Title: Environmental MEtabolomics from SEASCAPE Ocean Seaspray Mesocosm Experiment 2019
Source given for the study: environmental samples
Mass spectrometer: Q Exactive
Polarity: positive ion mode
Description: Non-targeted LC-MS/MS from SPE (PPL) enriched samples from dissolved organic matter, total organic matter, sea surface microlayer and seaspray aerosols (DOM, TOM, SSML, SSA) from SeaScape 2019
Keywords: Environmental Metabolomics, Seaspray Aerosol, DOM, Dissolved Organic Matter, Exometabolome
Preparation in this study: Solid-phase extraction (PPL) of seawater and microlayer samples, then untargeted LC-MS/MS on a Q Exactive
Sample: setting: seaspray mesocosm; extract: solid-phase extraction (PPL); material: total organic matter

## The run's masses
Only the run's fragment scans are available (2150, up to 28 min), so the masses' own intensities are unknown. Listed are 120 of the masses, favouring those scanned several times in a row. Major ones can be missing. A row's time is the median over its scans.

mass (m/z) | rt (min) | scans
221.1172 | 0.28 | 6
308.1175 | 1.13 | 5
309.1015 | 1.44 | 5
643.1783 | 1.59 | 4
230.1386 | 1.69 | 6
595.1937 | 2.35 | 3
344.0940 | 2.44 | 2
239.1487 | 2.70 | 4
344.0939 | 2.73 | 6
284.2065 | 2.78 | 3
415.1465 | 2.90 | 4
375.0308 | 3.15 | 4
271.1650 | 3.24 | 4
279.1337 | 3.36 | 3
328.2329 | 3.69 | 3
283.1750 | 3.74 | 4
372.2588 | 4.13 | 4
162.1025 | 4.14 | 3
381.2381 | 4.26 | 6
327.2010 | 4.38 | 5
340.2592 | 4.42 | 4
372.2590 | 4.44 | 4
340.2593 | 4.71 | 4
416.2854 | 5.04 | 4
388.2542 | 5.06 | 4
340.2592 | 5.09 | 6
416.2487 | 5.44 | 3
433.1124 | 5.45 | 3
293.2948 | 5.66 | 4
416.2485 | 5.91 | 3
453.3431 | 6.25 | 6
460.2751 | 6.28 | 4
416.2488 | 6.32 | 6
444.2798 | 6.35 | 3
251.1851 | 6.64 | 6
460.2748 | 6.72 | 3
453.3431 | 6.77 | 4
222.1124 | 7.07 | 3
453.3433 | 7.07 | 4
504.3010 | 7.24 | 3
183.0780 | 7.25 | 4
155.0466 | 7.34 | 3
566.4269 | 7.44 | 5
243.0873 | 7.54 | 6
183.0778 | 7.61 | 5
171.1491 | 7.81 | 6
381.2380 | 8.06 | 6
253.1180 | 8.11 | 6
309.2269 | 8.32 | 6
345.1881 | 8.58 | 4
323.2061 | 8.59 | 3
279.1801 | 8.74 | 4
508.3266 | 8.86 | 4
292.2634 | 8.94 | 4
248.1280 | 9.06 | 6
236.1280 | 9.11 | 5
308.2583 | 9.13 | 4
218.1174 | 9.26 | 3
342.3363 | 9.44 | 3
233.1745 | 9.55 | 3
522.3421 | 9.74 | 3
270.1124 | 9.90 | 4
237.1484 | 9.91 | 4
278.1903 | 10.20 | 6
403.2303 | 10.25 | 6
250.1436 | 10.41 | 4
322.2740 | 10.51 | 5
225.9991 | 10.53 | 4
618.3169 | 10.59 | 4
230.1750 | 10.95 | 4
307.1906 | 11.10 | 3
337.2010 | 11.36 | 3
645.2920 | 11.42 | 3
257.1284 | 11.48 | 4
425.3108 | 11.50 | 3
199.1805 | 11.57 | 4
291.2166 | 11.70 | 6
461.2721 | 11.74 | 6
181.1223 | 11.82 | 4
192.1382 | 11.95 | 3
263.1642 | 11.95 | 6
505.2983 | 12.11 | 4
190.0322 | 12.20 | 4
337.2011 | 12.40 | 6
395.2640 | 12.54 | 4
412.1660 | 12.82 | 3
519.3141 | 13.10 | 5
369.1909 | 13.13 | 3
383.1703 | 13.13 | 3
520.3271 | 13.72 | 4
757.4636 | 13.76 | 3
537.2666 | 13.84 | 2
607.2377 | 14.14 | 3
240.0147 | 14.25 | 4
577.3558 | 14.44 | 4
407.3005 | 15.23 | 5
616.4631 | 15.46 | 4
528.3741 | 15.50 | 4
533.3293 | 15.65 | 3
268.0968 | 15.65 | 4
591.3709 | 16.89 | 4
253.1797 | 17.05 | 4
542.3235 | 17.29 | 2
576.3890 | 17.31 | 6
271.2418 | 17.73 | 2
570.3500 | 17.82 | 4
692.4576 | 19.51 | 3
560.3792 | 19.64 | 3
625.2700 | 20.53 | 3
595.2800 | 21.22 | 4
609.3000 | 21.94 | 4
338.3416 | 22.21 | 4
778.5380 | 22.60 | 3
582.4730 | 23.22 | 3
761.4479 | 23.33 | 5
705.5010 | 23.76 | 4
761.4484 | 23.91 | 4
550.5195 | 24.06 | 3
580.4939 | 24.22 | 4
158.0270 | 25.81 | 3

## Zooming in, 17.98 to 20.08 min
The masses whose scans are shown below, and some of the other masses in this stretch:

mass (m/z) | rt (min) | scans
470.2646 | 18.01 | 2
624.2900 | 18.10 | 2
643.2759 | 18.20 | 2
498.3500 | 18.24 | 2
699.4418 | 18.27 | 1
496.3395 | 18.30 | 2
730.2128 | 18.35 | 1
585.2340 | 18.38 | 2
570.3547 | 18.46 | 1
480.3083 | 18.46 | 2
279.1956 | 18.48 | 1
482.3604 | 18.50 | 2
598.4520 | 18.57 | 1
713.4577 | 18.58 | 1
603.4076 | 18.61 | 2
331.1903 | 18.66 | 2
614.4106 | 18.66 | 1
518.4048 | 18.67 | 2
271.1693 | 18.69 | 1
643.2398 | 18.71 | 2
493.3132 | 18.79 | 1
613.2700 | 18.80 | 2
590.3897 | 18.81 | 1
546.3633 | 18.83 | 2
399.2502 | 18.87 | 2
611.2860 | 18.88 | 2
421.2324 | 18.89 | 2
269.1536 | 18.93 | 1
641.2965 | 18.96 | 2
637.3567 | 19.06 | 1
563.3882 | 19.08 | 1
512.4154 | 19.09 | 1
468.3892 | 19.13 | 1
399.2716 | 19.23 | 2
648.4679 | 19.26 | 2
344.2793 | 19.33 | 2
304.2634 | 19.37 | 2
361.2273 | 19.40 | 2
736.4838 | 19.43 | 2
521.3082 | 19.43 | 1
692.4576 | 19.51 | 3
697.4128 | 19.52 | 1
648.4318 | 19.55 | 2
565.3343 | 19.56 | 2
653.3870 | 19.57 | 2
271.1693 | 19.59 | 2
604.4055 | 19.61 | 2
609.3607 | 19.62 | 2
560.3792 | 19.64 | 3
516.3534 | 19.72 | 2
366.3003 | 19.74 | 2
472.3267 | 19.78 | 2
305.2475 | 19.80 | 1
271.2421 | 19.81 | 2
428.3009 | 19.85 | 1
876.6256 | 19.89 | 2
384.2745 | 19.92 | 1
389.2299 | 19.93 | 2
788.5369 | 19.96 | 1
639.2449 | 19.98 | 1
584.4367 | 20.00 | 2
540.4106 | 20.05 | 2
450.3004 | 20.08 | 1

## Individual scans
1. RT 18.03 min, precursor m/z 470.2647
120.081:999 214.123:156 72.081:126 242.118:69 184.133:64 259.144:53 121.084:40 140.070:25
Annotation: Ion formula probably C26H36N3O5+.
Annotated peaks: 72.081 C4H10N+; 120.081 C8H10N+; 184.133 C10H18NO2+; 214.123 C14H16NO+; 242.118 C15H16NO2+; 259.144 C15H19N2O2+

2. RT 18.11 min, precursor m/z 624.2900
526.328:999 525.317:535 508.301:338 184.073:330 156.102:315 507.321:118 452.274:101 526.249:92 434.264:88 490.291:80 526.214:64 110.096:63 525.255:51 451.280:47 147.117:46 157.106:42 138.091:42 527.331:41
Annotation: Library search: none. Formula: undetermined. Low-mass fragments fit 156.102 C8H14NO2+, 110.096 C7H12N+.

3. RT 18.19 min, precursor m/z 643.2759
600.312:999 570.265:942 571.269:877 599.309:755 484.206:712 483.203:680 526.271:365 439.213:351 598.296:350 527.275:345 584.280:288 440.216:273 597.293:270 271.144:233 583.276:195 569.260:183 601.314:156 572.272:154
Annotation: Ion formula probably C35H39N4O8+.

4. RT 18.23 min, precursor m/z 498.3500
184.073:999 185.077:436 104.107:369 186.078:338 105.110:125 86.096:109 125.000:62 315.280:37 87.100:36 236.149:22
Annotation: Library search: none. Formula: undetermined. Low-mass fragments fit 104.107 C5H14NO+, 86.096 C5H12N+. Commonly read as 104.107 (choline), though other structures fit.

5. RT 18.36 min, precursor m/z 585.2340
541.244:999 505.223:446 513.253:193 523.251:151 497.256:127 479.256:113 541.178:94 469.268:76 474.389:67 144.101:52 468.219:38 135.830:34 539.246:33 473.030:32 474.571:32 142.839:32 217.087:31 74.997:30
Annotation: Ion C32H33N4O7+, likely [M+H]+ of C32H32N4O7; structure open. A better scan would help confirm this.
Annotated peaks: 144.101 C7H14NO2+; 541.244 C31H33N4O5+

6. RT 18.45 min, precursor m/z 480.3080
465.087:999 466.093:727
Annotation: Composition C23H47NO7P+; not identified further. A better scan would help confirm this.

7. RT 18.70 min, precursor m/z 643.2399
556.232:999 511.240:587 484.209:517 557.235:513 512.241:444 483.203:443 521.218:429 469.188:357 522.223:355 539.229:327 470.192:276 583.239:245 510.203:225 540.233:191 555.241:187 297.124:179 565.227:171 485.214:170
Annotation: Ion C34H35N4O9+, likely [M+H]+ of C34H34N4O9; structure open. A better scan would help confirm this.
Annotated peaks: 297.124 C17H17N2O3+; 469.188 C27H25N4O4+; 470.192 C24H28N3O7+; 510.203 C30H28N3O5+; 512.241 C30H32N4O4+•; 522.223 C28H32N3O7+; 539.229 C31H31N4O5+

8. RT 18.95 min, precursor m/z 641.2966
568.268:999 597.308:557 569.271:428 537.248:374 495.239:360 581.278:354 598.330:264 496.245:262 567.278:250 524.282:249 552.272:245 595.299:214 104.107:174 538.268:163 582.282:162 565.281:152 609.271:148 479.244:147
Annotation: Ion formula probably C36H41N4O7+.
Annotated peaks: 104.107 C5H14NO+; 479.244 C30H31N4O2+; 495.239 C30H31N4O3+; 496.245 C27H34N3O6+; 537.248 C32H33N4O4+; 538.268 C30H38N2O7+•; 552.272 C33H36N4O4+•; 565.281 C34H37N4O4+; 597.308 C35H41N4O5+; 609.271 C35H37N4O6+

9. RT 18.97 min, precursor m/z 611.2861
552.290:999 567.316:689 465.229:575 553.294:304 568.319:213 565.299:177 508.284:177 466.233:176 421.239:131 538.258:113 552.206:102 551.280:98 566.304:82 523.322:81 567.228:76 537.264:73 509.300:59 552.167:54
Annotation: Composition C35H39N4O6+; not identified further. A better scan would help confirm this.

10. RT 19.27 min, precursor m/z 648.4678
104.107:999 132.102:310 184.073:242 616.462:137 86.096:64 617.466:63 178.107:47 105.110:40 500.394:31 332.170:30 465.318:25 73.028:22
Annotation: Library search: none. Formula: undetermined. Low-mass fragments fit 132.102 C6H14NO2+, 104.107 C5H14NO+, 86.096 C5H12N+. Commonly read as 104.107 (choline), though other structures fit.

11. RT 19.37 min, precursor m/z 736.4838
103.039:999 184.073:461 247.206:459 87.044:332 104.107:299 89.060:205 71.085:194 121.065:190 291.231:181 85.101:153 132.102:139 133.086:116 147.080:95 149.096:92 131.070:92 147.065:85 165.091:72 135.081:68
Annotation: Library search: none. Formula: undetermined. Low-mass fragments fit 165.091 C10H13O2+, 149.096 C10H13O+, 147.065 C6H11O4+, 135.081 C9H11O+, 133.086 C6H13O3+, 132.102 C6H14NO2+, 131.070 C6H11O3+, 121.065 C8H9O+, 104.107 C5H14NO+, 103.039 C4H7O3+, 89.060 C4H9O2+, 87.044 C4H7O2+, 85.101 C6H13+, 71.085 C5H11+. Commonly read as 104.107 (choline), 89.060 (polyethylene glycol unit), though other structures fit.

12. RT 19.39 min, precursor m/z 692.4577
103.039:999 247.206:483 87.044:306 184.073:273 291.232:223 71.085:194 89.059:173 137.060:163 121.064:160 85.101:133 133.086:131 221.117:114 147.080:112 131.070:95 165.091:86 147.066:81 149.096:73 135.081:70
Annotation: [M+NH4]+ of C35H62O12; a weak lead is CCCCCCCCCc1ccc(OCCOCCOCCOCCOCCOCCOCCOCCOCCOCC(=O)O)cc1 or something close to it.
Annotated peaks: 71.085 C5H11+; 85.101 C6H13+; 87.044 C4H7O2+; 89.059 C4H9O2+; 103.039 C4H7O3+; 121.064 C8H9O+; 131.070 C6H11O3+; 133.086 C6H13O3+; 135.081 C9H11O+; 137.060 C8H9O2+; 147.066 C6H11O4+; 147.080 C10H11O+; 149.096 C10H13O+; 165.091 C10H13O2+; 221.117 C13H17O3+; 247.206 C17H27O+; 291.232 C19H31O2+
Possible structures for C35H62O12 [M+NH4]+ (probability): CCCCCCCCCc1ccc(OCCOCCOCCOCCOCCOCCOCCOCCOCCOCC(=O)O)cc1: 42%; CCC(C)CCC(CC)c1ccc(OCCOCCOCCOCCOCCOCCOCCOCCOCCOCC(=O)O)cc1: 6%; none of these: 52%

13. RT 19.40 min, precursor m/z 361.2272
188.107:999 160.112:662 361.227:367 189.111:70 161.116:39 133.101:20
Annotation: Ion C24H29N2O+, likely [M+H]+ of C24H28N2O; structure open.
Annotated peaks: 160.112 C11H14N+; 188.107 C12H14NO+; 361.227 C24H29N2O+ (precursor)
Possible structures for C24H28N2O [M+H]+ (probability): CN1C(=CC2C(=O)C(C)(C)c3ccccc3N2C)C(C)(C)c2ccccc21: 26%; CN1C2=CC3(OC2C(C)(C)c2ccccc21)N(C)c1ccccc1C3(C)C: 11%; CN(C)c1ccc(C=C2CCCC(=Cc3ccc(N(C)C)cc3)C2=O)cc1: 5%; none of these: 58%

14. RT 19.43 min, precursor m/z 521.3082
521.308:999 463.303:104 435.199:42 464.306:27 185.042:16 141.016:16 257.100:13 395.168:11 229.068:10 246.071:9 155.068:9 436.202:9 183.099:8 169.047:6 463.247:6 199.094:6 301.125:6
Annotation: Ion C27H46NaO8+, likely [M+Na]+ of C27H46O8; structure open. Class: Benzene and substituted derivatives.
Annotated peaks: 141.016 C4H6NaO4+; 155.068 C6H12NaO3+; 169.047 C6H10NaO4+; 183.099 C8H16NaO3+; 185.042 C6H10NaO5+; 199.094 C8H16NaO4+; 229.068 C8H14NaO6+; 257.100 C10H18NaO6+; 301.125 C12H22NaO7+; 395.168 C18H28NaO8+; 435.199 C21H32NaO8+; 463.303 C25H44NaO6+; 521.308 C27H46NaO8+ (precursor)

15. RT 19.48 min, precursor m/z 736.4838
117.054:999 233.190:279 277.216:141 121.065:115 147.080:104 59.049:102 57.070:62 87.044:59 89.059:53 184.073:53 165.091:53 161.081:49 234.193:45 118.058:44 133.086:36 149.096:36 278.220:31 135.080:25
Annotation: Ion C37H70NO13+, likely [M+NH4]+ of C37H66O13; structure open.
Annotated peaks: 57.070 C4H9+; 59.049 C3H7O+; 87.044 C4H7O2+; 89.059 C4H9O2+; 117.054 C5H9O3+; 121.065 C8H9O+; 147.080 C10H11O+; 161.081 C7H13O4+; 165.091 C10H13O2+; 233.190 C16H25O+; 277.216 C18H29O2+
Possible structures for C37H66O13 [M+NH4]+ (probability): CCCCCCCCc1ccc(OCCOCCOCCOCCOCCOCCOCCOCCOCCOCCOCC(=O)OC)cc1: 21%; COC(=O)COCCOCCOCCOCCOCCOCCOCCOCCOCCOCCOc1ccc(C(C)(C)CC(C)(C)C)cc1 (in silico): 7%; none of these: 72%

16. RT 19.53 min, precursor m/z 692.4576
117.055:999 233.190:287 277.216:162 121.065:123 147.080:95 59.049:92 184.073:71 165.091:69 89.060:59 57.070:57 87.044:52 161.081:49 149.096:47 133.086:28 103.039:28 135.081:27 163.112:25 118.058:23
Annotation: Ion C35H66NO12+, likely [M+NH4]+ of C35H62O12; structure open. Class: Benzene and substituted derivatives.
Annotated peaks: 57.070 C4H9+; 59.049 C3H7O+; 87.044 C4H7O2+; 89.060 C4H9O2+; 117.055 C5H9O3+; 121.065 C8H9O+; 147.080 C10H11O+; 149.096 C10H13O+; 161.081 C7H13O4+; 165.091 C10H13O2+; 233.190 C16H25O+; 277.216 C18H29O2+
Possible structures for C35H62O12 [M+NH4]+ (probability): COC(=O)COCCOCCOCCOCCOCCOCCOCCOCCOCCOc1ccc(C(C)(C)CC(C)(C)C)cc1 (in silico): 20%; CCCCCCCCc1ccc(OCCOCCOCCOCCOCCOCCOCCOCCOCCOCC(=O)OC)cc1: 6%; none of these: 74%

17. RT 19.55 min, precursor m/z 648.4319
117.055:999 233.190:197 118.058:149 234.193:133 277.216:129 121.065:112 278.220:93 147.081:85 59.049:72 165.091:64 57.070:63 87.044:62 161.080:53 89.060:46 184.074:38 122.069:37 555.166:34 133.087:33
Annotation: Ion C33H62NO11+, likely [M+NH4]+ of C33H58O11; structure open.
Annotated peaks: 57.070 C4H9+; 59.049 C3H7O+; 87.044 C4H7O2+; 89.060 C4H9O2+; 117.055 C5H9O3+; 121.065 C8H9O+; 147.081 C10H11O+; 161.080 C7H13O4+; 165.091 C10H13O2+; 233.190 C16H25O+; 277.216 C18H29O2+
Possible structures for C33H58O11 [M+NH4]+ (probability): COC(=O)COCCOCCOCCOCCOCCOCCOCCOCCOc1ccc(C(C)(C)CC(C)(C)C)cc1 (in silico): 19%; CCCCCCCCc1ccc(OCCOCCOCCOCCOCCOCCOCCOCCOCC(=O)OC)cc1: 4%; none of these: 77%

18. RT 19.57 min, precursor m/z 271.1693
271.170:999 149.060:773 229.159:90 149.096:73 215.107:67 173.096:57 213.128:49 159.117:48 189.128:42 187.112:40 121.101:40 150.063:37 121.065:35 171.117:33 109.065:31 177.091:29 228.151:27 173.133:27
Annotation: Composition C18H23O2+; not identified further.
Annotated peaks: 109.065 C7H9O+; 121.065 C8H9O+; 121.101 C9H13+; 149.060 C9H9O2+; 149.096 C10H13O+; 159.117 C12H15+; 171.117 C13H15+; 173.096 C12H13O+; 187.112 C13H15O+; 189.128 C13H17O+; 213.128 C15H17O+; 215.107 C14H15O2+; 229.159 C16H21O+; 271.170 C18H23O2+ (precursor)

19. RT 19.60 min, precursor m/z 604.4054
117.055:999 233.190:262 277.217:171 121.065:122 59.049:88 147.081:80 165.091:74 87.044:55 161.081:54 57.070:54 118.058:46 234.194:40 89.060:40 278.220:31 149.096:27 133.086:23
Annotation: Ion C31H58NO10+, likely [M+NH4]+ of C31H54O10; structure open. Class: Benzene and substituted derivatives.
Annotated peaks: 57.070 C4H9+; 59.049 C3H7O+; 87.044 C4H7O2+; 89.060 C4H9O2+; 117.055 C5H9O3+; 121.065 C8H9O+; 147.081 C10H11O+; 161.081 C7H13O4+; 165.091 C10H13O2+; 233.190 C16H25O+; 277.217 C18H29O2+
Possible structures for C31H54O10 [M+NH4]+ (probability): COC(=O)COCCOCCOCCOCCOCCOCCOCCOc1ccc(C(C)(C)CC(C)(C)C)cc1 (in silico): 17%; CCCCCCCCc1ccc(OCCOCCOCCOCCOCCOCCOCCOCC(=O)OC)cc1: 10%; none of these: 73%

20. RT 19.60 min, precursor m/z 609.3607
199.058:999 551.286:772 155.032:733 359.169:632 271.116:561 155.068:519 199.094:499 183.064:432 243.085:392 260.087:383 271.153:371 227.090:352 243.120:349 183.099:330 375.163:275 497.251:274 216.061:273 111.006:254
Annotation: Comes out with scan 19, and together they fit one molecule, C31H54O10, as [M+NH4]+ there and [M+Na]+ here. So this ion is probably C31H54NaO10+.
Annotated peaks: 111.006 C3H4NaO3+; 155.032 C5H8NaO4+; 155.068 C6H12NaO3+; 183.064 C7H12NaO4+; 183.099 C8H16NaO3+; 199.058 C7H12NaO5+; 199.094 C8H16NaO4+; 227.090 C9H16NaO5+; 243.120 C10H20NaO5+; 271.116 C11H20NaO6+; 359.169 C17H27O8+; 375.163 C15H28NaO9+
Possible structures for C31H54O10 [M+Na]+ (probability): CCCCCCCCc1ccc(OCCOCCOCCOCCOCCOCCOCCOCC(=O)OC)cc1: 16%; COC(=O)COCCOCCOCCOCCOCCOCCOCCOc1ccc(C(C)(C)CC(C)(C)C)cc1 (in silico): 7%; none of these: 77%

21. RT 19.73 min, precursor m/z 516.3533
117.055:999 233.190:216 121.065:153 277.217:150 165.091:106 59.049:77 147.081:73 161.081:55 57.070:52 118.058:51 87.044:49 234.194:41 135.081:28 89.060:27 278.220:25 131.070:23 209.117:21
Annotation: Ion C27H50NO8+, likely [M+NH4]+ of C27H46O8; structure open. Class: Benzene and substituted derivatives.
Annotated peaks: 57.070 C4H9+; 59.049 C3H7O+; 87.044 C4H7O2+; 117.055 C5H9O3+; 121.065 C8H9O+; 147.081 C10H11O+; 161.081 C7H13O4+; 165.091 C10H13O2+; 233.190 C16H25O+; 277.217 C18H29O2+
Possible structures for C27H46O8 [M+NH4]+ (probability): COC(=O)COCCOCCOCCOCCOCCOc1ccc(C(C)(C)CC(C)(C)C)cc1 (in silico): 23%; none of these: 77%

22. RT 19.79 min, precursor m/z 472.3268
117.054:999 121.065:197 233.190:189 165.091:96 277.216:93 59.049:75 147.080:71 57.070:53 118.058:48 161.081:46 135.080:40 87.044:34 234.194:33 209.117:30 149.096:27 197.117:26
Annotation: Ion C25H46NO7+, likely [M+NH4]+ of C25H42O7; structure open. Class: Benzene and substituted derivatives.
Annotated peaks: 57.070 C4H9+; 59.049 C3H7O+; 117.054 C5H9O3+; 121.065 C8H9O+; 147.080 C10H11O+; 161.081 C7H13O4+; 165.091 C10H13O2+; 233.190 C16H25O+; 277.216 C18H29O2+
Possible structures for C25H42O7 [M+NH4]+ (probability): COC(=O)COCCOCCOCCOCCOc1ccc(C(C)(C)CC(C)(C)C)cc1 (in silico): 21%; CCCCCCCCc1ccc(OCCOCCOCCOCCOCC(=O)OC)cc1: 4%; none of these: 75%

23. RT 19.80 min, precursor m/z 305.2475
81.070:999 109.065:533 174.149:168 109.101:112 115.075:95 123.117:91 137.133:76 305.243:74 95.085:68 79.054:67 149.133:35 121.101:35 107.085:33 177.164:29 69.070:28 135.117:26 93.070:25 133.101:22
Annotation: Composition C20H33O2+; not identified further.
Annotated peaks: 79.054 C6H7+; 81.070 C6H9+; 95.085 C7H11+; 109.065 C7H9O+; 109.101 C8H13+; 115.075 C6H11O2+; 123.117 C9H15+; 137.133 C10H17+

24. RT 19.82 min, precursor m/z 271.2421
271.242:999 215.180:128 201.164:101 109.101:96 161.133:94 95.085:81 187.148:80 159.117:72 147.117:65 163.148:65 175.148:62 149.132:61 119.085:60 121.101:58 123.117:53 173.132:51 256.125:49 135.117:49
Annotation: Composition C20H31+; not identified further.
Annotated peaks: 95.085 C7H11+; 109.101 C8H13+; 119.085 C9H11+; 121.101 C9H13+; 123.117 C9H15+; 135.117 C10H15+; 147.117 C11H15+; 149.132 C11H17+; 159.117 C12H15+; 161.133 C12H17+; 163.148 C12H19+; 173.132 C13H17+; 175.148 C13H19+; 187.148 C14H19+; 201.164 C15H21+; 215.180 C16H23+; 271.242 C20H31+ (precursor)

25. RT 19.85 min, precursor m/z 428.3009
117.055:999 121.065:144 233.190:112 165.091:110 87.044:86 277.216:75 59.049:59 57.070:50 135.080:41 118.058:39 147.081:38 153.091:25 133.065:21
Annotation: Ion C23H42NO6+, likely [M+NH4]+ of C23H38O6; structure open. Class: Benzene and substituted derivatives.
Annotated peaks: 57.070 C4H9+; 59.049 C3H7O+; 87.044 C4H7O2+; 117.055 C5H9O3+; 121.065 C8H9O+; 135.080 C9H11O+; 165.091 C10H13O2+; 233.190 C16H25O+; 277.216 C18H29O2+
Possible structures for C23H38O6 [M+NH4]+ (probability): COC(=O)COCCOCCOCCOc1ccc(C(C)(C)CC(C)(C)C)cc1 (in silico): 20%; CCCCCCCCc1ccc(OCCOCCOCCOCC(=O)OC)cc1: 4%; none of these: 76%

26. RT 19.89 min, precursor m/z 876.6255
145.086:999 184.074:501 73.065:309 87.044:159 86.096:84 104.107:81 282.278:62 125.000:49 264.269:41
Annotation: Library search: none. Formula: undetermined. Low-mass fragments fit 145.086 C7H13O3+, 104.107 C5H14NO+, 87.044 C4H7O2+, 86.096 C5H12N+, 73.065 C4H9O+.

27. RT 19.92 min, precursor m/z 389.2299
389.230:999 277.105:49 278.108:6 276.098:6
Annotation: Ion formula probably C21H34NaO5+.
Annotated peaks: 276.098 C13H17NaO5+•; 277.105 C13H18NaO5+; 389.230 C21H34NaO5+ (precursor)

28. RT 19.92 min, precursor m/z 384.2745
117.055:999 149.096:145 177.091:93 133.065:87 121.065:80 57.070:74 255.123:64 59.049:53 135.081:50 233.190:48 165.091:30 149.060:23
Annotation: Ion C21H38NO5+, likely [M+NH4]+ of C21H34O5; structure open. Class: Benzene and substituted derivatives.
Annotated peaks: 57.070 C4H9+; 59.049 C3H7O+; 117.055 C5H9O3+; 121.065 C8H9O+; 133.065 C9H9O+; 135.081 C9H11O+; 149.096 C10H13O+; 177.091 C11H13O2+; 233.190 C16H25O+; 255.123 C13H19O5+
Possible structures for C21H34O5 [M+NH4]+ (probability): COC(=O)COCCOCCOc1ccc(C(C)(C)CC(C)(C)C)cc1 (in silico): 17%; none of these: 83%

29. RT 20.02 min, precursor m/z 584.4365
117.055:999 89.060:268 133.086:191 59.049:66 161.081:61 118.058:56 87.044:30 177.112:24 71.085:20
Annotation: [M+NH4]+ of C29H58O10; a weak lead is CCCCCCCCCCCCOCCOCCOCCOCCOCCOCCOCCOCC(=O)OC or something close to it. Class: Carboxylic acids and derivatives.
Annotated peaks: 59.049 C3H7O+; 89.060 C4H9O2+; 117.055 C5H9O3+; 133.086 C6H13O3+; 161.081 C7H13O4+

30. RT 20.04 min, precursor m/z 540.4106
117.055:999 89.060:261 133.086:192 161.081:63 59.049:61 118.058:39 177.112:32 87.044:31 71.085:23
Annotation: [M+NH4]+ of C27H54O9; probably CCCCCCCCCCCCOCCOCCOCCOCCOCCOCCOCC(=O)OC or a near isomer.
Annotated peaks: 59.049 C3H7O+; 89.060 C4H9O2+; 117.055 C5H9O3+; 133.086 C6H13O3+; 161.081 C7H13O4+

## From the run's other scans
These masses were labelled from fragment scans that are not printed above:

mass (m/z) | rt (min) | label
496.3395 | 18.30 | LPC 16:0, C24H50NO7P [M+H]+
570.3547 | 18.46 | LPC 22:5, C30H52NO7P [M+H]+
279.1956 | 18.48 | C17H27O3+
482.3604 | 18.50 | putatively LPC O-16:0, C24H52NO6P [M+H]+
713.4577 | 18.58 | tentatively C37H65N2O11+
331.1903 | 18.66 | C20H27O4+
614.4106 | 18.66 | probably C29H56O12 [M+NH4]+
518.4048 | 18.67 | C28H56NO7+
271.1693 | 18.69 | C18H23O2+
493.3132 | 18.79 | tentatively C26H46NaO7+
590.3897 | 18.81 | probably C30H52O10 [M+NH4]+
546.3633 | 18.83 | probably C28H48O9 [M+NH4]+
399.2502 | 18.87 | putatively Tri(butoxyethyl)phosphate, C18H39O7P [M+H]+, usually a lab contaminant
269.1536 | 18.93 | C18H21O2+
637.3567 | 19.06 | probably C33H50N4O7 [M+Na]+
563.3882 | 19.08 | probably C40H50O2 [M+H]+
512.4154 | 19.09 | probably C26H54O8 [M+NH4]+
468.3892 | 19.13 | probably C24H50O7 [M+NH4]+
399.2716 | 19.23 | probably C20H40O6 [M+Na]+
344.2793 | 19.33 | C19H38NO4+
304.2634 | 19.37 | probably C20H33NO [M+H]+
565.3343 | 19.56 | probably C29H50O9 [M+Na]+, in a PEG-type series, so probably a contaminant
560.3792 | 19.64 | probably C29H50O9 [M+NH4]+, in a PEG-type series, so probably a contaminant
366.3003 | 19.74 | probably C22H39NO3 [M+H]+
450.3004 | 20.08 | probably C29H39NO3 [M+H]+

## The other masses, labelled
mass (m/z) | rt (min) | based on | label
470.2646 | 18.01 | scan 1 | tentatively C26H36N3O5+
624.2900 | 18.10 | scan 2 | unknown
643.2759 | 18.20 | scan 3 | tentatively C35H39N4O8+
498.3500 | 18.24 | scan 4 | unknown
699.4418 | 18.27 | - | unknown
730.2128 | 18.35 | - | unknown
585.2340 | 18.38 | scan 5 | probably C32H32N4O7 [M+H]+
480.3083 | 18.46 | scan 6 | probably C23H47NO7P+
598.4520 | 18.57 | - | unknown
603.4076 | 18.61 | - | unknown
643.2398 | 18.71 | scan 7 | probably C34H34N4O9 [M+H]+
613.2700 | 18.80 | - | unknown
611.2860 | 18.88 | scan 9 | probably C35H39N4O6+
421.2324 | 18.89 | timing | probably [M+Na]+ of the molecule that gives 399.2502 (putatively Tri(butoxyethyl)phosphate), usually a lab contaminant
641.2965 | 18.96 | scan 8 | tentatively C36H41N4O7+
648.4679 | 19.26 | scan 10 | unknown
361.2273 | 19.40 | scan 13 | probably C24H28N2O [M+H]+
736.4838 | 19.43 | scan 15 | probably C37H66O13 [M+NH4]+, in a PEG-type series, so probably a contaminant
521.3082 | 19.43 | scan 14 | probably C27H46O8 [M+Na]+, in a PEG-type series, so probably a contaminant
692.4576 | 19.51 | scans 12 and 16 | tentatively CCCCCCCCCc1ccc(OCCOCCOCCOCCOCCOCCOCCOCCOCCOCC(=O)O)cc1 or an isomer, C35H62O12 [M+NH4]+, usually a lab contaminant
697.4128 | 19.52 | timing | probably [M+Na]+ of the molecule that gives 692.4576 (C35H62O12), usually a lab contaminant
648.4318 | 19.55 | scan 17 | probably C33H58O11 [M+NH4]+, in a PEG-type series, so probably a contaminant
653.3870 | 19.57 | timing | probably [M+Na]+ of the molecule that gives 648.4318 (C33H58O11), in a PEG-type series, so probably a contaminant
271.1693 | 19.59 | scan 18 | C18H23O2+
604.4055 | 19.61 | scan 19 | probably C31H54O10 [M+NH4]+, in a PEG-type series, so probably a contaminant
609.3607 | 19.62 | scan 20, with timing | probably [M+Na]+ of the molecule that gives 604.4055 (C31H54O10), in a PEG-type series, so probably a contaminant
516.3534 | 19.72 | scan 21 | probably C27H46O8 [M+NH4]+, in a PEG-type series, so probably a contaminant
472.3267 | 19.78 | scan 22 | probably C25H42O7 [M+NH4]+, in a PEG-type series, so probably a contaminant
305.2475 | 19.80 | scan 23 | C20H33O2+
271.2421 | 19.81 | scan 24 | C20H31+
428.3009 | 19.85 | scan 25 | probably C23H38O6 [M+NH4]+, in a PEG-type series, so probably a contaminant
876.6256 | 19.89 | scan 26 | unknown
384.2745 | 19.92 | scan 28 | probably C21H34O5 [M+NH4]+, in a PEG-type series, so probably a contaminant
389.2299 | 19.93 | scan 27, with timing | probably [M+Na]+ of the molecule that gives 384.2745 (C21H34O5), in a PEG-type series, so probably a contaminant
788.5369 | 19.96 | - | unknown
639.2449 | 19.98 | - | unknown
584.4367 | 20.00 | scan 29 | tentatively CCCCCCCCCCCCOCCOCCOCCOCCOCCOCCOCCOCC(=O)OC or an isomer, C29H58O10 [M+NH4]+, usually a lab contaminant
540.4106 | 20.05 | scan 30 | likely CCCCCCCCCCCCOCCOCCOCCOCCOCCOCCOCC(=O)OC or an isomer, C27H54O9 [M+NH4]+, usually a lab contaminant

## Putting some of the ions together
- At 18.87 min, 2 masses probably come from one molecule, putatively Tri(butoxyethyl)phosphate (C18H39O7P), usually a lab contaminant: 399.2502 [M+H]+ and 421.2324 [M+Na]+.
- At 19.51 min, 2 masses probably come from one molecule, tentatively CCCCCCCCCc1ccc(OCCOCCOCCOCCOCCOCCOCCOCCOCCOCC(=O)O)cc1 or an isomer (C35H62O12), usually a lab contaminant: 692.4576 [M+NH4]+ and 697.4128 [M+Na]+.
- At 19.55 min, 2 masses probably come from one molecule, C33H58O11, in a PEG-type series, so probably a contaminant: 648.4318 [M+NH4]+ and 653.3870 [M+Na]+.
- At 19.61 min, 2 masses probably come from one molecule, C31H54O10, in a PEG-type series, so probably a contaminant: 604.4055 [M+NH4]+ and 609.3607 [M+Na]+.
- At 19.92 min, 2 masses probably come from one molecule, C21H34O5, in a PEG-type series, so probably a contaminant: 384.2745 [M+NH4]+ and 389.2299 [M+Na]+.